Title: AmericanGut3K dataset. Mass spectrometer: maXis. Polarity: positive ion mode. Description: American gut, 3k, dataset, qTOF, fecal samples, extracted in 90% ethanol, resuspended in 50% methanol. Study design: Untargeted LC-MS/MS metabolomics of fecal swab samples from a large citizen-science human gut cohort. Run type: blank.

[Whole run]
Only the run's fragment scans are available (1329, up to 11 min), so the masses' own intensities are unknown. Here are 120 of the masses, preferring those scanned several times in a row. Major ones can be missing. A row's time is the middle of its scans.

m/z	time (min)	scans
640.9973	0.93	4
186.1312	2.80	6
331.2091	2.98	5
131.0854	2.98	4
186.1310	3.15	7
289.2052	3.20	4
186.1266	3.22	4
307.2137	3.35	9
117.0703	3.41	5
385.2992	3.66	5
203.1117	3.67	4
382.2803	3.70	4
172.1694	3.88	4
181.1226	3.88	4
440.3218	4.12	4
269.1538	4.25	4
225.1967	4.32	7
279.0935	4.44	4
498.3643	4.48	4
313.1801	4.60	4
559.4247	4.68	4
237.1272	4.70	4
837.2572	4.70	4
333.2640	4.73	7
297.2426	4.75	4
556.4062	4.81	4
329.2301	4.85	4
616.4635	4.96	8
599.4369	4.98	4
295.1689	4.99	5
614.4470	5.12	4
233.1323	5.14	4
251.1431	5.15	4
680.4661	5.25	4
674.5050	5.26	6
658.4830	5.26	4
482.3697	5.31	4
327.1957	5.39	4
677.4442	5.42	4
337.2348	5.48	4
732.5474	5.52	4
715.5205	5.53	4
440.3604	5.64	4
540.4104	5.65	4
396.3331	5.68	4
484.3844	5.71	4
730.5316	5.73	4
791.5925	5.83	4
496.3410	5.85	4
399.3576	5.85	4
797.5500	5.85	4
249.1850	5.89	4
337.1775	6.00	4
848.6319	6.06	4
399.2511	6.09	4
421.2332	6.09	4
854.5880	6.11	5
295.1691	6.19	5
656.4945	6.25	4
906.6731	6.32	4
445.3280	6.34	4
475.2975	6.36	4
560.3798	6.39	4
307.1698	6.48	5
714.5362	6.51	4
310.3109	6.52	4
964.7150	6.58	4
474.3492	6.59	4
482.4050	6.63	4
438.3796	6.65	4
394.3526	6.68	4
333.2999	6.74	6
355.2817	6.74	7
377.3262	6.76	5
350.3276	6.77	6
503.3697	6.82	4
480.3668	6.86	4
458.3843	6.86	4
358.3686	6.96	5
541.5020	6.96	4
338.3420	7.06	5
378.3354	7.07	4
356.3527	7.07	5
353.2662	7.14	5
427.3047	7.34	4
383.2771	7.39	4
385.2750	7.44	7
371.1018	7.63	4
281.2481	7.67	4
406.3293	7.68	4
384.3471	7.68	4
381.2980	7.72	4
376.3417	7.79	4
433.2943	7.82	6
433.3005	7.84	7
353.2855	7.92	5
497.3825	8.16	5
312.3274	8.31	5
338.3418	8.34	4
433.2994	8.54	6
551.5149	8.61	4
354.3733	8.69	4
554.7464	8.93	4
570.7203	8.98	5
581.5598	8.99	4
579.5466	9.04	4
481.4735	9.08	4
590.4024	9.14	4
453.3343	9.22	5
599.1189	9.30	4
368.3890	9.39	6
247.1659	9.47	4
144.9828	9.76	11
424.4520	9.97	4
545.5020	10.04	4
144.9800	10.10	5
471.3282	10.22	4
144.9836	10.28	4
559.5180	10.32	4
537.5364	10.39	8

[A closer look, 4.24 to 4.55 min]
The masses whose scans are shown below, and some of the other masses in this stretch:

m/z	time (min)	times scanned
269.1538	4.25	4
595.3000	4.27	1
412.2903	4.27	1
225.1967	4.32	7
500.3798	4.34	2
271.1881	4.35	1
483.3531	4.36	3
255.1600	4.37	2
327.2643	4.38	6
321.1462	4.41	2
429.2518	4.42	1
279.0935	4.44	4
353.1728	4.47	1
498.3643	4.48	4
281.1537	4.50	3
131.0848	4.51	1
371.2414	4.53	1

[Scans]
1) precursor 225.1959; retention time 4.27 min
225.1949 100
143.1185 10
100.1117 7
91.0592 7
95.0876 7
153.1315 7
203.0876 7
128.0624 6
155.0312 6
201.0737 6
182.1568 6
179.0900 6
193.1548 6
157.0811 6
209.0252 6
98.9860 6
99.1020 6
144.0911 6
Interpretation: [M+H]+ of C13H24N2O; a weak lead is Dicyclohexylurea, O=C(NC1CCCCC1)NC1CCCCC1 or something close to it.

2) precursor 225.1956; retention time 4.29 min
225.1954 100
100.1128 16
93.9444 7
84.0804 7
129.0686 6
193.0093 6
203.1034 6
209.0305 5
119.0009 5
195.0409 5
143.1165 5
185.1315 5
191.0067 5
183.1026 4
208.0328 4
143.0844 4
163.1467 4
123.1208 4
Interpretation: [M+H]+ of C13H24N2O; best candidate, uncertain: Dicyclohexylurea, O=C(NC1CCCCC1)NC1CCCCC1.

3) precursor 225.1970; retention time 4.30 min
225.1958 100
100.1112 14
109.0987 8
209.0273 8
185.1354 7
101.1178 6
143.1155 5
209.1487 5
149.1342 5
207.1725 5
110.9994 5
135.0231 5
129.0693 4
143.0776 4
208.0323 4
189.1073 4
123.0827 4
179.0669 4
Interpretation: [M+H]+ of C13H24N2O; best candidate, uncertain: Dicyclohexylurea, O=C(NC1CCCCC1)NC1CCCCC1.

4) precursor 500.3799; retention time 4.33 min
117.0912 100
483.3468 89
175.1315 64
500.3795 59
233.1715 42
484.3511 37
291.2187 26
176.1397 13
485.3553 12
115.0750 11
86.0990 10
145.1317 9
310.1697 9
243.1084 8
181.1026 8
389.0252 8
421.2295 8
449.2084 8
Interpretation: Tentative composition C24H54NO9+. A better scan would help confirm this.

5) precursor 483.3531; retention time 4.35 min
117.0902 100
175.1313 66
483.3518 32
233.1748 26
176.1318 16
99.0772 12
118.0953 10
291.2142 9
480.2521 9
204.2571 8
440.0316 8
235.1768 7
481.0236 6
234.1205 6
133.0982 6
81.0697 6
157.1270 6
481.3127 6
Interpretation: [M+H]+ of C24H50O9, probably PPG (8), CC(O)COC(C)COC(C)COC(C)COC(C)COC(C)COC(C)COC(C)CO. (p = 0.85). Likely class: Organooxygen compounds.
Peak assignments: 81.0697 C6H9+; 117.0902 C6H13O2+; 233.1748 C12H25O4+; 291.2142 C15H31O5+; 483.3518 C24H51O9+ (precursor)
Ranked candidates for C24H50O9 [M+H]+: PPG (8), CC(O)COC(C)COC(C)COC(C)COC(C)COC(C)COC(C)COC(C)CO, p=85%; CC(O)COC(C)COC(C)COC(C)COCC(C)OCC(C)OCC(C)OCC(C)O, p=5%; none of these, p=10%

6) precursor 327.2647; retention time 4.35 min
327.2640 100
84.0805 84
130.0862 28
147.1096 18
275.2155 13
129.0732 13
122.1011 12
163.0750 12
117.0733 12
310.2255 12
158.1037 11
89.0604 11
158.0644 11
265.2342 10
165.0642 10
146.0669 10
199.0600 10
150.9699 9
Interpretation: Composition C18H35N2O3+; not identified further.

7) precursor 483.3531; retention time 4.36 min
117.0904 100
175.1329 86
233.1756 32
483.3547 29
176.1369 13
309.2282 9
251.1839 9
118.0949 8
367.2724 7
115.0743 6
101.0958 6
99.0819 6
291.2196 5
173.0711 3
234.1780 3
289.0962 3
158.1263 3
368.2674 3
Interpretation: [M+H]+ of C24H50O9; best candidate, uncertain: PPG (8), CC(O)COC(C)COC(C)COC(C)COC(C)COC(C)COC(C)COC(C)CO. (p = 0.59). Likely class: Organooxygen compounds.
Peak assignments: 101.0958 C6H13O+; 115.0743 C6H11O2+; 117.0904 C6H13O2+; 175.1329 C9H19O3+; 233.1756 C12H25O4+; 251.1839 C12H27O5+; 309.2282 C15H33O6+; 483.3547 C24H51O9+ (precursor)
Ranked candidates for C24H50O9 [M+H]+: PPG (8), CC(O)COC(C)COC(C)COC(C)COC(C)COC(C)COC(C)COC(C)CO, p=59%; CC(O)COC(C)COC(C)COC(C)COCC(C)OCC(C)OCC(C)OCC(C)O, p=6%; OCCCOCCCOCCCOCCCOCCCOCCCOCCCOCCCO, p=6%; none of these, p=29%

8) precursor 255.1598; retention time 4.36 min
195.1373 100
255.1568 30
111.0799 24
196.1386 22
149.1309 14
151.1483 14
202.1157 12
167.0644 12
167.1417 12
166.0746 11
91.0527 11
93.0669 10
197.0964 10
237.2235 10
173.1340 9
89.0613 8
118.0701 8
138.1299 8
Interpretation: Tentative composition C14H23O4+. (p = 0.78).
Peak assignments: 111.0799 C7H11O+; 151.1483 C11H19+; 167.1417 C11H19O+ loss of C3H4O3; 195.1373 C12H19O2+ loss of C2H4O2; 255.1568 C14H23O4+ (precursor)

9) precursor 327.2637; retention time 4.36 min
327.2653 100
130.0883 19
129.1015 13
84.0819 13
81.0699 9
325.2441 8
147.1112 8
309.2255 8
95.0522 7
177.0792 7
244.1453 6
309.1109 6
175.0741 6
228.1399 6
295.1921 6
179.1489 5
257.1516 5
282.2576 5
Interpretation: Composition C18H35N2O3+; not identified further. A better scan would help confirm this.

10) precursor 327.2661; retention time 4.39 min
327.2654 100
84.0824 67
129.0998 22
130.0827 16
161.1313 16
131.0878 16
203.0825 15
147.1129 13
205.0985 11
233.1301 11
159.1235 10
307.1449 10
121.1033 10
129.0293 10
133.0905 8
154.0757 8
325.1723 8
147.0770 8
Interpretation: Tentative composition C18H35N2O3+. A better scan would help confirm this. Much of the strong signal is not assigned to this ion.

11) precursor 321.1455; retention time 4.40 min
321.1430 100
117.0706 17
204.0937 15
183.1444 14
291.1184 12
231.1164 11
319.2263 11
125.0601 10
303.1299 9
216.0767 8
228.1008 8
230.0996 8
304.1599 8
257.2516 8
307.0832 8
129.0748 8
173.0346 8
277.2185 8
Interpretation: Tentative composition C19H22NaO3+. This ion alone may not settle the call.

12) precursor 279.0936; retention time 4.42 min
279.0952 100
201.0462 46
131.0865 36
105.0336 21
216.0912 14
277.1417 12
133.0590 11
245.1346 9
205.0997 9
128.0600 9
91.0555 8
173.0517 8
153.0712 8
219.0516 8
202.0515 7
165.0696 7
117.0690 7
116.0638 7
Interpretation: Neutral losses: C6H6 to 201.0462. Formula: undetermined. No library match.

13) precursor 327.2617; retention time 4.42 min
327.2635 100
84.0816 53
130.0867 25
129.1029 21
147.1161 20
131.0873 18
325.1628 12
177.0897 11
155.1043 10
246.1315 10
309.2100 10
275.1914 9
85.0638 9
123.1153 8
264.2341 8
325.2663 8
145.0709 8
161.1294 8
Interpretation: Tentative composition C18H35N2O3+. A better scan would help confirm this.

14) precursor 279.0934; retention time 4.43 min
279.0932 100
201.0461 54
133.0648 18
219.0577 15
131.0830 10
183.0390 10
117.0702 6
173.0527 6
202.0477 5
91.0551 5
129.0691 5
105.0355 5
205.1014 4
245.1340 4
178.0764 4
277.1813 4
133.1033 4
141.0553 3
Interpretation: [M+H]+ of C18H15OP; best candidate, uncertain: Triphenylphosphine oxide, O=P(c1ccccc1)(c1ccccc1)c1ccccc1.

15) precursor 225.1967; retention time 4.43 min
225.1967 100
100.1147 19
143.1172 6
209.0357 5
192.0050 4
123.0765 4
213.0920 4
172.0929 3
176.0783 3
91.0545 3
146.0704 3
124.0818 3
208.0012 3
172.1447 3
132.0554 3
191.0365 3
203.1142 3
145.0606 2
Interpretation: Tentative composition C13H25N2O+.

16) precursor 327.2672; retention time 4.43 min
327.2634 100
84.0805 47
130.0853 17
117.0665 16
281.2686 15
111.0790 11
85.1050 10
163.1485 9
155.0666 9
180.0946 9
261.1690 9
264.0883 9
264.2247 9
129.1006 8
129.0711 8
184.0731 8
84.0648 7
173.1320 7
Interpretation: By mass alone: 173.1320 C13H17+, 163.1485 C12H19+, 84.0805 C5H10N+. Commonly read as 84.0805 (lysine or pipecolate immonium), though other structures fit. Formula: undetermined. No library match.

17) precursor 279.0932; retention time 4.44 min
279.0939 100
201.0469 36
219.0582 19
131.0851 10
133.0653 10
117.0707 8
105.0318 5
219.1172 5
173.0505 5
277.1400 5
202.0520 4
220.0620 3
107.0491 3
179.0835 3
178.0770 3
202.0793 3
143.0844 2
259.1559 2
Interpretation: Tentative composition C18H16OP+. A better scan would help confirm this.

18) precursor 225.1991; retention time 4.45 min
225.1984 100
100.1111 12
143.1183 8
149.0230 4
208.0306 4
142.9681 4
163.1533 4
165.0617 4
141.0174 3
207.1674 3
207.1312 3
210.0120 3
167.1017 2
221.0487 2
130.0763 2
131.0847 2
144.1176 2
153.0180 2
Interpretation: Formula: undetermined. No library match.

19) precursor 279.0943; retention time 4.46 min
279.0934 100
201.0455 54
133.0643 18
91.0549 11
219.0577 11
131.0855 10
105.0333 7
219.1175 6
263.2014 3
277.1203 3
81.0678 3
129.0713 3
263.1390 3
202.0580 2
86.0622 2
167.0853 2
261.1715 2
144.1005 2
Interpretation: [M+H]+ of C18H15OP; best candidate, uncertain: Triphenylphosphine oxide, O=P(c1ccccc1)(c1ccccc1)c1ccccc1.

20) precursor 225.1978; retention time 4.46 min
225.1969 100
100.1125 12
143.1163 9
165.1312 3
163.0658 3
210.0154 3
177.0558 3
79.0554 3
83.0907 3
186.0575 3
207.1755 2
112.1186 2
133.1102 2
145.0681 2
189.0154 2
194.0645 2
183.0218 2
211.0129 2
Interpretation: Tentative composition C13H25N2O+. A better scan would help confirm this.

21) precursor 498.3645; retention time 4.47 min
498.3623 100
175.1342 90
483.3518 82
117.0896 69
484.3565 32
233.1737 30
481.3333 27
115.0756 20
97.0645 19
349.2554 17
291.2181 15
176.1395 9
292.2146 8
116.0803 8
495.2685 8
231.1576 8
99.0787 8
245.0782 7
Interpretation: By mass alone: 115.0756 C6H11O2+. Formula: undetermined. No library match.

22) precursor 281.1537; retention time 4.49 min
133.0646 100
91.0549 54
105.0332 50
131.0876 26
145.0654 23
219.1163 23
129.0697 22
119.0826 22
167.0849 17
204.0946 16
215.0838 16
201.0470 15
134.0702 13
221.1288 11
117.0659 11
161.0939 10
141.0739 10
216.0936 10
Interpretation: Tentative composition C19H21O2+. (p = 0.87).
Peak assignments: 91.0549 C7H7+; 105.0332 C7H5O+; 129.0697 C10H9+; 133.0646 C9H9O+; 145.0654 C10H9O+; 167.0849 C13H11+; 215.0838 C17H11+; 219.1163 C17H15+ loss of C2H6O2

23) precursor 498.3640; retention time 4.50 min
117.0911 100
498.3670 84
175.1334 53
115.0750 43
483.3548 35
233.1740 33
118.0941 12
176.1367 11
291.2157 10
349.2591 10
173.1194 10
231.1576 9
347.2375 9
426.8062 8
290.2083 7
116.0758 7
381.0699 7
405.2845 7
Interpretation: By mass alone: 117.0911 C6H13O2+. Candidate ion formulas, none certain: C24H52NO9+, score 0.43. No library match.

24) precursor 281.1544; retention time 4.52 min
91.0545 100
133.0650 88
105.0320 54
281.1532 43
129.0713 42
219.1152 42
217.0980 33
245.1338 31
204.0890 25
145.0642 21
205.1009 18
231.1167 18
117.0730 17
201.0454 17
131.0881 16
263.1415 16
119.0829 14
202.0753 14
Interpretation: Tentative composition C19H21O2+. (p = 0.81).
Peak assignments: 91.0545 C7H7+; 133.0650 C9H9O+; 145.0642 C10H9O+; 205.1009 C16H13+ loss of C3H8O2; 219.1152 C17H15+ loss of C2H6O2; 231.1167 C18H15+; 263.1415 C19H19O+ loss of H2O; 281.1532 C19H21O2+ (precursor)

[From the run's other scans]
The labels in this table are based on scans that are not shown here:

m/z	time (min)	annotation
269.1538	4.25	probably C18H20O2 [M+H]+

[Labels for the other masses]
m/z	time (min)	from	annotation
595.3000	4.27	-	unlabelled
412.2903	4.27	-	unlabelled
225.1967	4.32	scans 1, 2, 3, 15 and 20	tentatively Dicyclohexylurea or an isomer, C13H24N2O [M+H]+, usually a lab contaminant
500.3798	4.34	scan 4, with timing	probably [M+NH4]+ of the molecule that gives 483.3531 (likely PPG (8)), usually a lab contaminant
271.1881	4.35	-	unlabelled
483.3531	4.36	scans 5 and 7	likely PPG (8), C24H50O9 [M+H]+, usually a lab contaminant
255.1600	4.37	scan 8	tentatively C14H23O4+
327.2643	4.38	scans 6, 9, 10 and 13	probably C18H35N2O3+
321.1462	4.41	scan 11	tentatively C19H22NaO3+
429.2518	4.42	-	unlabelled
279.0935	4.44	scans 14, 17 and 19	tentatively Triphenylphosphine oxide, C18H15OP [M+H]+, usually a lab contaminant
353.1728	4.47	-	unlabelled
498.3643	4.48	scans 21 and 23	unlabelled
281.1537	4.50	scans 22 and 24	tentatively C19H21O2+
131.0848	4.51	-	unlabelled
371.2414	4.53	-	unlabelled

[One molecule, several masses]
- At 4.36 min, 2 masses probably come from one molecule, likely PPG (8) (C24H50O9), usually a lab contaminant: 483.3531 [M+H]+ and 500.3798 [M+NH4]+.